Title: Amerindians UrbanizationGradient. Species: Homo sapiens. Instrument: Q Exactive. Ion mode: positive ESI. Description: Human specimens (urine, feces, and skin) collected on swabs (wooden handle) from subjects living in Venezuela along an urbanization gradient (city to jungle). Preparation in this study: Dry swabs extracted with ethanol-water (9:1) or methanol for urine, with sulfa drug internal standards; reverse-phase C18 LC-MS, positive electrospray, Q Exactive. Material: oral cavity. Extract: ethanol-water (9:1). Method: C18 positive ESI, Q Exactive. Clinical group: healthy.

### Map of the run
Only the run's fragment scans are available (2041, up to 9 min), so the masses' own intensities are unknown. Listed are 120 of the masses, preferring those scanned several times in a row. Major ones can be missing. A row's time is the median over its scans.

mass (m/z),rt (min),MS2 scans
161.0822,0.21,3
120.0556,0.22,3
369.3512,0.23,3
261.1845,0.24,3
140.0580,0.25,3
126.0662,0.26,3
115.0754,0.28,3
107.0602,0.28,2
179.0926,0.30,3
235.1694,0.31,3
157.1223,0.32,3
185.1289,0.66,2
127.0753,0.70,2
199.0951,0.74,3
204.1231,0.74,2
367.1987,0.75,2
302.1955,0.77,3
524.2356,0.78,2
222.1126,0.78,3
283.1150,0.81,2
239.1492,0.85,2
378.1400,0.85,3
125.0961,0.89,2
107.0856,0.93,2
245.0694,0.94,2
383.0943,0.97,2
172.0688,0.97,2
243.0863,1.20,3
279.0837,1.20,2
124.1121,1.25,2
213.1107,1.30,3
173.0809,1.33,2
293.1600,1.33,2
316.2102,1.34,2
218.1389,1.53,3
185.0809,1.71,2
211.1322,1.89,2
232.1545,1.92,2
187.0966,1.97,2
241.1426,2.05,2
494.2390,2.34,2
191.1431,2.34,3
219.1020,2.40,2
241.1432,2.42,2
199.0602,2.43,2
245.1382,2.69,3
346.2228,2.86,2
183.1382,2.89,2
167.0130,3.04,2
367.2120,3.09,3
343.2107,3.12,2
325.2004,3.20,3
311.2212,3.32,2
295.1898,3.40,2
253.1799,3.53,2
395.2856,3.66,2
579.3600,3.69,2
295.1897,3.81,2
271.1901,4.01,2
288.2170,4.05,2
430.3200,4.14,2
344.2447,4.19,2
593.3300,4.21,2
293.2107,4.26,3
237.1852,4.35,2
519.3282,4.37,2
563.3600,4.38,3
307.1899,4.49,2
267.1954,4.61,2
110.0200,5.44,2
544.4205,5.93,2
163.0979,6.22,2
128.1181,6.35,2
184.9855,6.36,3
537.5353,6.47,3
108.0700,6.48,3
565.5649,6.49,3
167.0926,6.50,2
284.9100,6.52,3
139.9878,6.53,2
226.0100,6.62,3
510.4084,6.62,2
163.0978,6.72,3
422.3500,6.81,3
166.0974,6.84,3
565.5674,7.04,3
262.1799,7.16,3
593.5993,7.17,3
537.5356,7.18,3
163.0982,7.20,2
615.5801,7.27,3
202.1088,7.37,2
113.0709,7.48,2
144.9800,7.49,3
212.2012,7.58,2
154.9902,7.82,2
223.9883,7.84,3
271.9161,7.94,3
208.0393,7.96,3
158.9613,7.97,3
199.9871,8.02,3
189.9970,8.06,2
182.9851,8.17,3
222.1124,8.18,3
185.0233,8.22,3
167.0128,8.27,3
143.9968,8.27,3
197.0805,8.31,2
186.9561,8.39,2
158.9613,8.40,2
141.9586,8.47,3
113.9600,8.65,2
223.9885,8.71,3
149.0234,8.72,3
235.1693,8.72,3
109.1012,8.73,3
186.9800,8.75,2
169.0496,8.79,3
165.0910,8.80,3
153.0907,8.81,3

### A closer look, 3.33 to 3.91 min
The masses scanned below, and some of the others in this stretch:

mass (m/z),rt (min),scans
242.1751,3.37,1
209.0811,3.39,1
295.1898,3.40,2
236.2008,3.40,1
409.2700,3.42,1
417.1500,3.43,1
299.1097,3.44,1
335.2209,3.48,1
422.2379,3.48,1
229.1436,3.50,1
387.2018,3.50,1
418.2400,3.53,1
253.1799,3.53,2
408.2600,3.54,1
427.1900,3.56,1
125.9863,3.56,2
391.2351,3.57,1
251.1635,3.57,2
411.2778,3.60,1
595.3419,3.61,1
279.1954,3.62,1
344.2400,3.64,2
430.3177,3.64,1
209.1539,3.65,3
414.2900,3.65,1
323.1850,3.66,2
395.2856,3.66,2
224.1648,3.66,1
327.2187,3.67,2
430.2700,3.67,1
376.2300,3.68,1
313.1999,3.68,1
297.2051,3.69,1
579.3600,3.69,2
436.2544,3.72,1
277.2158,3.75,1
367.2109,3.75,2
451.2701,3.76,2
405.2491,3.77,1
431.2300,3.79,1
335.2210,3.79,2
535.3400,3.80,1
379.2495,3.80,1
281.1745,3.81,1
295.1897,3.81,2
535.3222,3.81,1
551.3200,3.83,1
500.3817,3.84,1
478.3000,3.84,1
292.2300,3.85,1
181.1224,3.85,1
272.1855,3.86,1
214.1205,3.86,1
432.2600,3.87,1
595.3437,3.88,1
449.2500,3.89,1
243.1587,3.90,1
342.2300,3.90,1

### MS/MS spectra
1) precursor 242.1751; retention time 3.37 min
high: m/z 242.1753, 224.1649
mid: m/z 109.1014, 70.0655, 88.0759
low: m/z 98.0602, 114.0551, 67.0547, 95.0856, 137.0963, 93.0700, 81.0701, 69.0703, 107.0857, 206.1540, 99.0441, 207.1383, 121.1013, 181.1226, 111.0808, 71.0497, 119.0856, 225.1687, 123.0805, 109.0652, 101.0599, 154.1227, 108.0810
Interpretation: The ion is C13H24NO3+.
Assigned peaks: m/z 67.0547 C5H7+; m/z 69.0703 C5H9+; m/z 70.0655 C4H8N+; m/z 71.0497 C4H7O+; m/z 81.0701 C6H9+; m/z 88.0759 C4H10NO+; m/z 93.0700 C7H9+; m/z 95.0856 C7H11+; m/z 98.0602 C5H8NO+; m/z 99.0441 C5H7O2+; m/z 101.0599 C5H9O2+; m/z 107.0857 C8H11+; m/z 108.0810 C7H10N+; m/z 109.0652 C7H9O+; m/z 109.1014 C8H13+; m/z 111.0808 C7H11O+; m/z 114.0551 C5H8NO2+; m/z 119.0856 C9H11+; m/z 137.0963 C9H13O+; m/z 154.1227 C9H16NO+; m/z 181.1226 C11H17O2+; m/z 206.1540 C13H20NO+; m/z 207.1383 C13H19O2+; m/z 224.1649 C13H22NO2+; m/z 242.1753 precursor

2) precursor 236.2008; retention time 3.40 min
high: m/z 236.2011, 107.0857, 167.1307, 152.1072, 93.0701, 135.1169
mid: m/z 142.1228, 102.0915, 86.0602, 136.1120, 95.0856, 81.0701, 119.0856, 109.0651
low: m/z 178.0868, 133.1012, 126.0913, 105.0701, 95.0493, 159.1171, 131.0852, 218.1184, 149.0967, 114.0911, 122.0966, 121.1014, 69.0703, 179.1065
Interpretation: The ion is C15H26NO+.
Assigned peaks: m/z 69.0703 C5H9+; m/z 81.0701 C6H9+; m/z 86.0602 C4H8NO+; m/z 93.0701 C7H9+; m/z 95.0493 C6H7O+; m/z 95.0856 C7H11+; m/z 102.0915 C5H12NO+; m/z 105.0701 C8H9+; m/z 107.0857 C8H11+; m/z 109.0651 C7H9O+; m/z 114.0911 C6H12NO+; m/z 119.0856 C9H11+; m/z 122.0966 C8H12N+; m/z 126.0913 C7H12NO+; m/z 135.1169 C10H15+; m/z 136.1120 C9H14N+; m/z 142.1228 C8H16NO+; m/z 149.0967 C10H13O+; m/z 152.1072 C9H14NO+; m/z 159.1171 C12H15+; m/z 236.2011 precursor

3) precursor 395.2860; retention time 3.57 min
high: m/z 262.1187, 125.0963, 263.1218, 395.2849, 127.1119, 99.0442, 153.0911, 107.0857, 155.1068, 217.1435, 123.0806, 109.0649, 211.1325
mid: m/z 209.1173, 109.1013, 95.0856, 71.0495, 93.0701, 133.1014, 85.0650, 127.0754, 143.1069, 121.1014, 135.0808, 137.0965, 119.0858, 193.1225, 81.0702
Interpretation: Small ions: 137.0965 C9H13O+, 119.0858 C9H11+, 109.1013 C8H13+, 107.0857 C8H11+, 95.0856 C7H11+, 93.0701 C7H9+, 81.0702 C6H9+, 71.0495 C4H7O+. No formula scored well. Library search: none.

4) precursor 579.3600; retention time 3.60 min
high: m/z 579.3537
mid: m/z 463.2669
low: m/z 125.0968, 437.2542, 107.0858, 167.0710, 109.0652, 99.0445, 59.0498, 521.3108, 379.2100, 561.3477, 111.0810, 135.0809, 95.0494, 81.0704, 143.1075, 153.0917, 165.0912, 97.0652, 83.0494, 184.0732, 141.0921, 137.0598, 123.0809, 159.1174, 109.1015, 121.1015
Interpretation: Small ions: 159.1174 C12H15+, 143.1075 C8H15O2+, 141.0921 C8H13O2+, 111.0810 C7H11O+, 109.1015 C8H13+, 109.0652 C7H9O+, 107.0858 C8H11+, 99.0445 C5H7O2+, 97.0652 C6H9O+, 95.0494 C6H7O+, 83.0494 C5H7O+, 81.0704 C6H9+, 59.0498 C3H7O+. Ranked ion formulas (unconfirmed): C26H51N4O10+ 0.10. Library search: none.

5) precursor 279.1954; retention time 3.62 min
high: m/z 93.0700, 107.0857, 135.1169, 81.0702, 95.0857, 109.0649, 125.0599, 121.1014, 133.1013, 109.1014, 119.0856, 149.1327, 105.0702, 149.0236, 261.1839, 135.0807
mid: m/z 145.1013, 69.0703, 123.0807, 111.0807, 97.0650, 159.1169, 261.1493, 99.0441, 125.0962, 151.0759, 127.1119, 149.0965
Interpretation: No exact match. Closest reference: FA 18:4 ([M+H]+ 277.2162), shifted by +1.9793 (+O -CH2). 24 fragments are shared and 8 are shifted. So [M+H]+ of C17H26O3. The formula is firmer than the structure.
Assigned peaks: m/z 69.0703 C5H9+; m/z 81.0702 C6H9+; m/z 93.0700 C7H9+; m/z 95.0857 C7H11+; m/z 97.0650 C6H9O+; m/z 99.0441 C5H7O2+; m/z 105.0702 C8H9+; m/z 107.0857 C8H11+; m/z 109.0649 C7H9O+; m/z 109.1014 C8H13+; m/z 111.0807 C7H11O+; m/z 119.0856 C9H11+; m/z 125.0599 C7H9O2+; m/z 135.1169 C10H15+; m/z 145.1013 C11H13+; m/z 149.0965 C10H13O+; m/z 149.1327 C11H17+; m/z 261.1839 C17H25O2+

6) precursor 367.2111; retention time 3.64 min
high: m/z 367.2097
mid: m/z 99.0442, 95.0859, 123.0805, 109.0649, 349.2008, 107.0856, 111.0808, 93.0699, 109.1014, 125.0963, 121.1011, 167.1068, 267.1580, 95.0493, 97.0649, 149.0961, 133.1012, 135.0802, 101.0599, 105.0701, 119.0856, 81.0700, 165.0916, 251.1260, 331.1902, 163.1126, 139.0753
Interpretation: The ion is C20H31O6+. This scan alone may not settle the call.
Assigned peaks: m/z 81.0700 C6H9+; m/z 93.0699 C7H9+; m/z 95.0493 C6H7O+; m/z 95.0859 C7H11+; m/z 97.0649 C6H9O+; m/z 99.0442 C5H7O2+; m/z 101.0599 C5H9O2+; m/z 105.0701 C8H9+; m/z 107.0856 C8H11+; m/z 109.0649 C7H9O+; m/z 109.1014 C8H13+; m/z 111.0808 C7H11O+; m/z 119.0856 C9H11+; m/z 139.0753 C8H11O2+; m/z 149.0961 C10H13O+; m/z 163.1126 C11H15O+; m/z 165.0916 C10H13O2+; m/z 167.1068 C10H15O2+; m/z 267.1580 C15H23O4+; m/z 331.1902 C20H27O4+; m/z 349.2008 C20H29O5+; m/z 367.2097 precursor

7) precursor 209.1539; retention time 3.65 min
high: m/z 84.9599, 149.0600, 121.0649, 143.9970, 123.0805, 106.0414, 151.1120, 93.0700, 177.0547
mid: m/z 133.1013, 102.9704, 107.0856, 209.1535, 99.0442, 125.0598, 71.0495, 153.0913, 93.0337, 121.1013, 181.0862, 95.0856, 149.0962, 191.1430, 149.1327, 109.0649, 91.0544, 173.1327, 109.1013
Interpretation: Ion C13H21O2+, likely [M+H]+ of C13H20O2; structure open.
Assigned peaks: m/z 71.0495 C4H7O+; m/z 91.0544 C7H7+; m/z 93.0337 C6H5O+; m/z 93.0700 C7H9+; m/z 95.0856 C7H11+; m/z 99.0442 C5H7O2+; m/z 106.0414 C7H6O+•; m/z 107.0856 C8H11+; m/z 109.0649 C7H9O+; m/z 109.1013 C8H13+; m/z 121.0649 C8H9O+; m/z 125.0598 C7H9O2+; m/z 149.0962 C10H13O+; m/z 149.1327 C11H17+; m/z 151.1120 C10H15O+; m/z 153.0913 C9H13O2+; m/z 173.1327 C13H17+; m/z 191.1430 C13H19O+; m/z 209.1535 precursor

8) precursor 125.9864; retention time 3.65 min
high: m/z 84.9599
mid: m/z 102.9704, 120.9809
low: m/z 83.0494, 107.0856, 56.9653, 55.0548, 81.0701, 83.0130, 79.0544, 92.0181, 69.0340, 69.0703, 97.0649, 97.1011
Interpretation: No formula scored well. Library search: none.

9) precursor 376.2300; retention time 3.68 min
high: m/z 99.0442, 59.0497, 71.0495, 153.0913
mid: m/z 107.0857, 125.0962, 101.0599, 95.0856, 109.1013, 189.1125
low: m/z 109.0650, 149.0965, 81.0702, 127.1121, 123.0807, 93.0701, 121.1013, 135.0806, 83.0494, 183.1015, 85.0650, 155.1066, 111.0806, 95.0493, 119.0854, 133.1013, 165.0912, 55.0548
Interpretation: Ranked ion formulas (unconfirmed): C16H35NNaO7+ 0.75; C22H34NO2S+ 0.24. The first would be C16H35NO7 as [M+Na]+. Under C16H35NNaO7+: fragments: 189.1125 C9H17O4+, 183.1015 C10H15O3+, 165.0912 C10H13O2+, 155.1066 C9H15O2+, 153.0913 C9H13O2+, 149.0965 C10H13O+, 127.1121 C8H15O+, 119.0854 C9H11+, 111.0806 C7H11O+, 109.1013 C8H13+, 109.0650 C7H9O+, 107.0857 C8H11+, 101.0599 C5H9O2+, 99.0442 C5H7O2+, 95.0856 C7H11+, 95.0493 C6H7O+, 93.0701 C7H9+, 85.0650 C5H9O+, 83.0494 C5H7O+, 81.0702 C6H9+, 71.0495 C4H7O+, 59.0497 C3H7O+, 55.0548 C4H7+. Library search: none.

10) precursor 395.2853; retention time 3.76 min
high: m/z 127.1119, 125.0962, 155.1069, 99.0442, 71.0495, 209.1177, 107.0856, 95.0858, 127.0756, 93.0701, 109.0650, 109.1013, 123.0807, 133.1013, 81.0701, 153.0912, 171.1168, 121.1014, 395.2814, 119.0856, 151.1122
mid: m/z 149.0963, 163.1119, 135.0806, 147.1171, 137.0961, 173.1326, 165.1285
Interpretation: Small ions: 173.1326 C13H17+, 171.1168 C13H15+, 165.1285 C11H17O+, 151.1122 C10H15O+, 147.1171 C11H15+, 119.0856 C9H11+, 109.1013 C8H13+, 107.0856 C8H11+, 95.0858 C7H11+, 93.0701 C7H9+, 81.0701 C6H9+, 71.0495 C4H7O+. No formula scored well. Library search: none.

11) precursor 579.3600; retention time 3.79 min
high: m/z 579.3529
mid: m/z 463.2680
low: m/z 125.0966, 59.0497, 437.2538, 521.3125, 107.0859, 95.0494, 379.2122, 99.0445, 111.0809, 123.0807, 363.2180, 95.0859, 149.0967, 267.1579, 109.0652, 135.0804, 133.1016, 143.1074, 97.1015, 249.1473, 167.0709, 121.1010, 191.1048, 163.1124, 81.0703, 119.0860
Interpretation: Small ions: 163.1124 C11H15O+, 149.0967 C10H13O+, 143.1074 C8H15O2+, 119.0860 C9H11+, 111.0809 C7H11O+, 109.0652 C7H9O+, 107.0859 C8H11+, 99.0445 C5H7O2+, 97.1015 C7H13+, 95.0859 C7H11+, 95.0494 C6H7O+, 81.0703 C6H9+, 59.0497 C3H7O+. No formula scored well. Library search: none.

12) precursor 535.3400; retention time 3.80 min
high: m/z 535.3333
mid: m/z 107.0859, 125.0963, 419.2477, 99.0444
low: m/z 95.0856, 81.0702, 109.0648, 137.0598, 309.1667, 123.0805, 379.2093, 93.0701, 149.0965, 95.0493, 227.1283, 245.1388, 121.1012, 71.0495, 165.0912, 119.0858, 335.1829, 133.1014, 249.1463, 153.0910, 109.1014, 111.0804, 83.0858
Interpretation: Small ions: 149.0965 C10H13O+, 119.0858 C9H11+, 109.1014 C8H13+, 107.0859 C8H11+, 99.0444 C5H7O2+, 95.0856 C7H11+, 93.0701 C7H9+, 83.0858 C6H11+, 81.0702 C6H9+, 71.0495 C4H7O+. Ranked ion formulas (unconfirmed): C26H51N2O7S+ 0.21. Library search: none.

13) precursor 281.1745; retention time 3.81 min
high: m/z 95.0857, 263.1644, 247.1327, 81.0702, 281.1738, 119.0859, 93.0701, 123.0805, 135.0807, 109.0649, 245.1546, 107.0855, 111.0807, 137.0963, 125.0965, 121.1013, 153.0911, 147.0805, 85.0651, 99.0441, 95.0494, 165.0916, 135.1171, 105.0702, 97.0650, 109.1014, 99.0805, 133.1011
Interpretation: Ion formula probably C16H25O4+. This scan alone may not settle the call.
Assigned peaks: m/z 81.0702 C6H9+; m/z 85.0651 C5H9O+; m/z 93.0701 C7H9+; m/z 95.0494 C6H7O+; m/z 95.0857 C7H11+; m/z 97.0650 C6H9O+; m/z 99.0441 C5H7O2+; m/z 99.0805 C6H11O+; m/z 105.0702 C8H9+; m/z 107.0855 C8H11+; m/z 109.0649 C7H9O+; m/z 109.1014 C8H13+; m/z 111.0807 C7H11O+; m/z 119.0859 C9H11+; m/z 135.1171 C10H15+; m/z 137.0963 C9H13O+; m/z 147.0805 C10H11O+; m/z 153.0911 C9H13O2+; m/z 165.0916 C10H13O2+; m/z 245.1546 C16H21O2+; m/z 247.1327 C15H19O3+; m/z 263.1644 C16H23O3+; m/z 281.1738 precursor

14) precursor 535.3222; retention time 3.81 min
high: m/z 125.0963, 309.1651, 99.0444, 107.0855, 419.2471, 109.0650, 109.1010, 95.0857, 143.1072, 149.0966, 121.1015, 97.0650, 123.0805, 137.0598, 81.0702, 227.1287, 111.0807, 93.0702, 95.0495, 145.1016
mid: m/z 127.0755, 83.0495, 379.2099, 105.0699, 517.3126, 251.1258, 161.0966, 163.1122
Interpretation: Mass differences fit H2O to 517.3126. Ranked ion formulas (unconfirmed): C25H47N2O10+ 0.57; C27H52O6PS+ 0.13; C29H47N2O5S+ 0.10. Under C25H47N2O10+: peaks explained: 517.3126 C25H45N2O9+, 379.2099 C16H31N2O8+, 309.1651 C12H25N2O7+, 227.1287 C12H19O4+, 163.1122 C11H15O+, 161.0966 C11H13O+, 149.0966 C10H13O+, 145.1016 C11H13+, 143.1072 C8H15O2+, 137.0598 C8H9O2+, 127.0755 C7H11O2+, 111.0807 C7H11O+, 109.1010 C8H13+, 109.0650 C7H9O+, 107.0855 C8H11+, 105.0699 C8H9+, 99.0444 C5H7O2+, 97.0650 C6H9O+, 95.0857 C7H11+, 95.0495 C6H7O+, 93.0702 C7H9+, 83.0495 C5H7O+, 81.0702 C6H9+. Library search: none.

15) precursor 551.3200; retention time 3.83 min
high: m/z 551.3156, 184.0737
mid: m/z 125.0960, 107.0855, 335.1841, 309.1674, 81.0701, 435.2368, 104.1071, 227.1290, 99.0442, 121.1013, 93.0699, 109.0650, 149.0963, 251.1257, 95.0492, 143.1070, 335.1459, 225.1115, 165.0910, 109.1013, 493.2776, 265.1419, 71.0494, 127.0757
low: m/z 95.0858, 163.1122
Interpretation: Small ions: 163.1122 C11H15O+, 143.1070 C8H15O2+, 127.0757 C7H11O2+, 109.1013 C8H13+, 109.0650 C7H9O+, 107.0855 C8H11+, 104.1071 C5H14NO+, 95.0858 C7H11+, 93.0699 C7H9+, 81.0701 C6H9+, 71.0494 C4H7O+. No formula scored well. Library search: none.

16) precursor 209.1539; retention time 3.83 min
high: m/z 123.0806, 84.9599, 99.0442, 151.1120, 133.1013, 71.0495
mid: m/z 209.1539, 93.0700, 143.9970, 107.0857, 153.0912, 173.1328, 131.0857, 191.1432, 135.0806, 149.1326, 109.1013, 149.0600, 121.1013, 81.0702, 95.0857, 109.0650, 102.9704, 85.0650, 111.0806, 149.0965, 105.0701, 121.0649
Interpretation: Ion C13H21O2+, likely [M+H]+ of C13H20O2; structure open.
Possible structures for C13H20O2 [M+H]+ (probability): CC(=O)C=CC12OC1(C)CCCC2(C)C 0.11; 3,5,5-trimethyl-4-(3-oxobutyl)cyclohex-2-en-1-one, CC(=O)CCC1C(C)=CC(=O)CC1(C)C 0.09; none of these 0.80
Assigned peaks: m/z 71.0495 C4H7O+; m/z 81.0702 C6H9+; m/z 85.0650 C5H9O+; m/z 93.0700 C7H9+; m/z 95.0857 C7H11+; m/z 99.0442 C5H7O2+; m/z 105.0701 C8H9+; m/z 107.0857 C8H11+; m/z 109.0650 C7H9O+; m/z 109.1013 C8H13+; m/z 111.0806 C7H11O+; m/z 121.0649 C8H9O+; m/z 131.0857 C10H11+; m/z 149.0965 C10H13O+; m/z 149.1326 C11H17+; m/z 151.1120 C10H15O+; m/z 153.0912 C9H13O2+; m/z 173.1328 C13H17+; m/z 191.1432 C13H19O+; m/z 209.1539 precursor

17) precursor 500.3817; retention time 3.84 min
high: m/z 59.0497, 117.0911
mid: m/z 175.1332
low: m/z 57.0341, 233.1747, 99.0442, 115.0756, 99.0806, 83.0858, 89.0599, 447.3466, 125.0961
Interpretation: [M+NH4]+ of C24H50O9, probably PPG (8), CC(O)COC(C)COC(C)COC(C)COC(C)COC(C)COC(C)COC(C)CO. Class: Organooxygen compounds.
Possible structures for C24H50O9 [M+NH4]+ (probability): PPG (8), CC(O)COC(C)COC(C)COC(C)COC(C)COC(C)COC(C)COC(C)CO 0.71; CC(O)COC(C)COC(C)COC(C)COCC(C)OCC(C)OCC(C)OCC(C)O 0.06; none of these 0.23
Assigned peaks: m/z 57.0341 C3H5O+; m/z 59.0497 C3H7O+; m/z 99.0442 C5H7O2+; m/z 115.0756 C6H11O2+; m/z 117.0911 C6H13O2+; m/z 175.1332 C9H19O3+; m/z 233.1747 C12H25O4+

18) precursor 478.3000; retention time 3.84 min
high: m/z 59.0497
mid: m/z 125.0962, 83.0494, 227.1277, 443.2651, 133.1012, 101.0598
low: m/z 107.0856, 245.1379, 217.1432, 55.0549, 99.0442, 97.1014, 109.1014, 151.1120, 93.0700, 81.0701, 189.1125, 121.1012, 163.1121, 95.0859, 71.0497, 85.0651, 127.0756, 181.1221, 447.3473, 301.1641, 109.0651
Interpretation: Ion C23H44NO9+, likely [M+NH4]+ of C23H40O9; structure open.
Assigned peaks: m/z 55.0549 C4H7+; m/z 59.0497 C3H7O+; m/z 71.0497 C4H7O+; m/z 81.0701 C6H9+; m/z 83.0494 C5H7O+; m/z 85.0651 C5H9O+; m/z 93.0700 C7H9+; m/z 95.0859 C7H11+; m/z 97.1014 C7H13+; m/z 99.0442 C5H7O2+; m/z 101.0598 C5H9O2+; m/z 107.0856 C8H11+; m/z 109.0651 C7H9O+; m/z 109.1014 C8H13+; m/z 127.0756 C7H11O2+; m/z 151.1120 C10H15O+; m/z 163.1121 C11H15O+; m/z 181.1221 C11H17O2+; m/z 189.1125 C9H17O4+; m/z 217.1432 C11H21O4+; m/z 227.1277 C12H19O4+; m/z 245.1379 C12H21O5+; m/z 301.1641 C15H25O6+; m/z 443.2651 C23H39O8+

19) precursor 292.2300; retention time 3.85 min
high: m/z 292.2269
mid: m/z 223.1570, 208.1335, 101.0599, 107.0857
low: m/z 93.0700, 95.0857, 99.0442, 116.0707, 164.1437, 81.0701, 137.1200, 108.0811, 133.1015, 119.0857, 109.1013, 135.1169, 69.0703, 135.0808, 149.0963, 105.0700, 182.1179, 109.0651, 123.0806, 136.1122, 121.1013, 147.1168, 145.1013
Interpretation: Ion formula probably C18H30NO2+.
Assigned peaks: m/z 69.0703 C5H9+; m/z 81.0701 C6H9+; m/z 93.0700 C7H9+; m/z 95.0857 C7H11+; m/z 99.0442 C5H7O2+; m/z 101.0599 C5H9O2+; m/z 105.0700 C8H9+; m/z 107.0857 C8H11+; m/z 108.0811 C7H10N+; m/z 109.0651 C7H9O+; m/z 109.1013 C8H13+; m/z 116.0707 C5H10NO2+; m/z 119.0857 C9H11+; m/z 135.1169 C10H15+; m/z 136.1122 C9H14N+; m/z 145.1013 C11H13+; m/z 147.1168 C11H15+; m/z 149.0963 C10H13O+; m/z 164.1437 C11H18N+; m/z 182.1179 C10H16NO2+; m/z 208.1335 C12H18NO2+; m/z 223.1570 C13H21NO2+•; m/z 292.2269 precursor

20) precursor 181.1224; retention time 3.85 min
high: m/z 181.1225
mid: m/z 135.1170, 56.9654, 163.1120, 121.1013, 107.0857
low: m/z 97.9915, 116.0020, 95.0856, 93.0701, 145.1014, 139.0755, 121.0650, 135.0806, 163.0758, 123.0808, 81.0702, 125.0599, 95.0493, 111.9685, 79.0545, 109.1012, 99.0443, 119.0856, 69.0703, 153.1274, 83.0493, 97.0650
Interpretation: Tentatively Dihydroactinidiolide, CC1(C)CCCC2(C)OC(=O)C=C12 (C11H16O2, [M+H]+).
Possible structures for C11H16O2 [M+H]+ (probability): Dihydroactinidiolide, CC1(C)CCCC2(C)OC(=O)C=C12 0.53; 6,6,8-trimethyl-2-oxabicyclo[3.3.1]non-7-en-3-one, CC1=CC(C)(C)C2CC(=O)OC1C2 0.03; 5-(but-3-en-1-yl)-3-propylfuran-2(5H)-one, C=CCCC1C=C(CCC)C(=O)O1 0.03; none of these 0.41
Assigned peaks: m/z 69.0703 C5H9+; m/z 79.0545 C6H7+; m/z 81.0702 C6H9+; m/z 83.0493 C5H7O+; m/z 93.0701 C7H9+; m/z 95.0493 C6H7O+; m/z 95.0856 C7H11+; m/z 97.0650 C6H9O+; m/z 99.0443 C5H7O2+; m/z 107.0857 C8H11+; m/z 109.1012 C8H13+; m/z 119.0856 C9H11+; m/z 121.0650 C8H9O+; m/z 125.0599 C7H9O2+; m/z 135.1170 C10H15+; m/z 139.0755 C8H11O2+; m/z 145.1014 C11H13+; m/z 153.1274 C10H17O+; m/z 163.1120 C11H15O+; m/z 181.1225 precursor

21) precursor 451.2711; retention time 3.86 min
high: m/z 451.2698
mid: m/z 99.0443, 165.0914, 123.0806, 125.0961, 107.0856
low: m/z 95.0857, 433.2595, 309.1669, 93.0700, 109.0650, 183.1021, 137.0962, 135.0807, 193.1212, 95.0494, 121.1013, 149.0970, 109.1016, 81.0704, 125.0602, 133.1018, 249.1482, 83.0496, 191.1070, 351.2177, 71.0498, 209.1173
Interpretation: Mass differences fit H2O to 433.2595. Ranked ion formulas (unconfirmed): C25H39O7+ 0.58; C26H35N4O3+ 0.40. Under C25H39O7+: assigned ions: 433.2595 C25H37O6+, 351.2177 C20H31O5+, 249.1482 C15H21O3+, 209.1173 C12H17O3+, 191.1070 C12H15O2+, 183.1021 C10H15O3+, 165.0914 C10H13O2+, 149.0970 C10H13O+, 137.0962 C9H13O+, 125.0602 C7H9O2+, 109.1016 C8H13+, 109.0650 C7H9O+, 107.0856 C8H11+, 99.0443 C5H7O2+, 95.0857 C7H11+, 95.0494 C6H7O+, 93.0700 C7H9+, 83.0496 C5H7O+, 81.0704 C6H9+, 71.0498 C4H7O+. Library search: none.

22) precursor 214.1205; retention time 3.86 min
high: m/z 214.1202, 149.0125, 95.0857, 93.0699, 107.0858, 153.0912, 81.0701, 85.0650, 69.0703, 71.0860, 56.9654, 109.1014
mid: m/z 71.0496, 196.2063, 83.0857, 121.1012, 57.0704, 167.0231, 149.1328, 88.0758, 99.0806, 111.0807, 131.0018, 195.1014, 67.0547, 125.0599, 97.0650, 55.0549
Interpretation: Small ions: 149.1328 C11H17+, 111.0807 C7H11O+, 109.1014 C8H13+, 107.0858 C8H11+, 95.0857 C7H11+, 93.0699 C7H9+, 88.0758 C4H10NO+, 83.0857 C6H11+, 81.0701 C6H9+, 71.0860 C5H11+, 71.0496 C4H7O+, 69.0703 C5H9+, 67.0547 C5H7+, 57.0704 C4H9+, 55.0549 C4H7+. No formula scored well. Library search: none.

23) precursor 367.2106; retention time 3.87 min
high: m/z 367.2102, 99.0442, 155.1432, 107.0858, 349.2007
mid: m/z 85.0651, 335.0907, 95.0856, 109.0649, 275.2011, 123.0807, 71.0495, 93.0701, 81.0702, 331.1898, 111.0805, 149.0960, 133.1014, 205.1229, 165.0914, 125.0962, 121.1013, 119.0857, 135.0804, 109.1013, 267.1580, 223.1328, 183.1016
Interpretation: Ion formula probably C20H31O6+. This scan alone may not settle the call.
Assigned peaks: m/z 71.0495 C4H7O+; m/z 81.0702 C6H9+; m/z 85.0651 C5H9O+; m/z 93.0701 C7H9+; m/z 95.0856 C7H11+; m/z 99.0442 C5H7O2+; m/z 107.0858 C8H11+; m/z 109.0649 C7H9O+; m/z 109.1013 C8H13+; m/z 111.0805 C7H11O+; m/z 119.0857 C9H11+; m/z 149.0960 C10H13O+; m/z 155.1432 C10H19O+; m/z 165.0914 C10H13O2+; m/z 183.1016 C10H15O3+; m/z 205.1229 C13H17O2+; m/z 223.1328 C13H19O3+; m/z 267.1580 C15H23O4+; m/z 275.2011 C18H27O2+; m/z 331.1898 C20H27O4+; m/z 349.2007 C20H29O5+; m/z 367.2102 precursor

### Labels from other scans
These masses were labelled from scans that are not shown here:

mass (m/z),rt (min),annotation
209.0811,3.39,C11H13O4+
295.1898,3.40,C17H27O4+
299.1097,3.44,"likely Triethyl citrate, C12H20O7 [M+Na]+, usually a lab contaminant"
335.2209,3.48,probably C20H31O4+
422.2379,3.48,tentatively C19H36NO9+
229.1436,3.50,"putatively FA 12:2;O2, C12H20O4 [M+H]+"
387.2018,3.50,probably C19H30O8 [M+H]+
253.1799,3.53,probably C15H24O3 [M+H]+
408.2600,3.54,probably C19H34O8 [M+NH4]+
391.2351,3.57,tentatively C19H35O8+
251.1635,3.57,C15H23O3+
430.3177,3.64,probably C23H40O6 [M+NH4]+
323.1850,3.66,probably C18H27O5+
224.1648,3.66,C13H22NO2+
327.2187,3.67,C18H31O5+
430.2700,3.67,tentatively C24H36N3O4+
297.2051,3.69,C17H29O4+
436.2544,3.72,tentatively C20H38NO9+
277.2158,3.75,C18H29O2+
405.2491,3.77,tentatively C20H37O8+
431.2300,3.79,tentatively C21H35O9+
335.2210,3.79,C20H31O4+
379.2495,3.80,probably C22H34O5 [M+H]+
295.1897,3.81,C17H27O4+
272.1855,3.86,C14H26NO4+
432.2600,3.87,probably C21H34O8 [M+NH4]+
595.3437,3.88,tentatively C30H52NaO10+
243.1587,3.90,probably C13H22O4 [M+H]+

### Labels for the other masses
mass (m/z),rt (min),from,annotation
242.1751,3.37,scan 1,C13H24NO3+
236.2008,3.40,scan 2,C15H26NO+
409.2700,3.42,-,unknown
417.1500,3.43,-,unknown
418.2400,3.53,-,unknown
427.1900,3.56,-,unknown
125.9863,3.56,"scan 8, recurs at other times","unknown (perhaps background, or a peak's tail)"
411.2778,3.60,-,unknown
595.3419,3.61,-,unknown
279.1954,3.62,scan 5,probably C17H26O3 [M+H]+
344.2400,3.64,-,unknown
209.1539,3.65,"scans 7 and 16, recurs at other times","probably C13H20O2 [M+H]+ (perhaps background, or a peak's tail)"
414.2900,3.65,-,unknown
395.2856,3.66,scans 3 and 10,unknown
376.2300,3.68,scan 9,unknown
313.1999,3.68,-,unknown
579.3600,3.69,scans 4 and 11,unknown
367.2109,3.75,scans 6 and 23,probably C20H31O6+
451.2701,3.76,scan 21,unknown
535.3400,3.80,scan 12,unknown
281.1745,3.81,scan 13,tentatively C16H25O4+
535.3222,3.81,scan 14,unknown
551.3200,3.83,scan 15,unknown
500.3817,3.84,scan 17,"likely PPG (8), C24H50O9 [M+NH4]+, usually a lab contaminant"
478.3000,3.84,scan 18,probably C23H40O9 [M+NH4]+
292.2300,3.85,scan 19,tentatively C18H30NO2+
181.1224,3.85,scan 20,"tentatively Dihydroactinidiolide, C11H16O2 [M+H]+"
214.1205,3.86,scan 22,unknown
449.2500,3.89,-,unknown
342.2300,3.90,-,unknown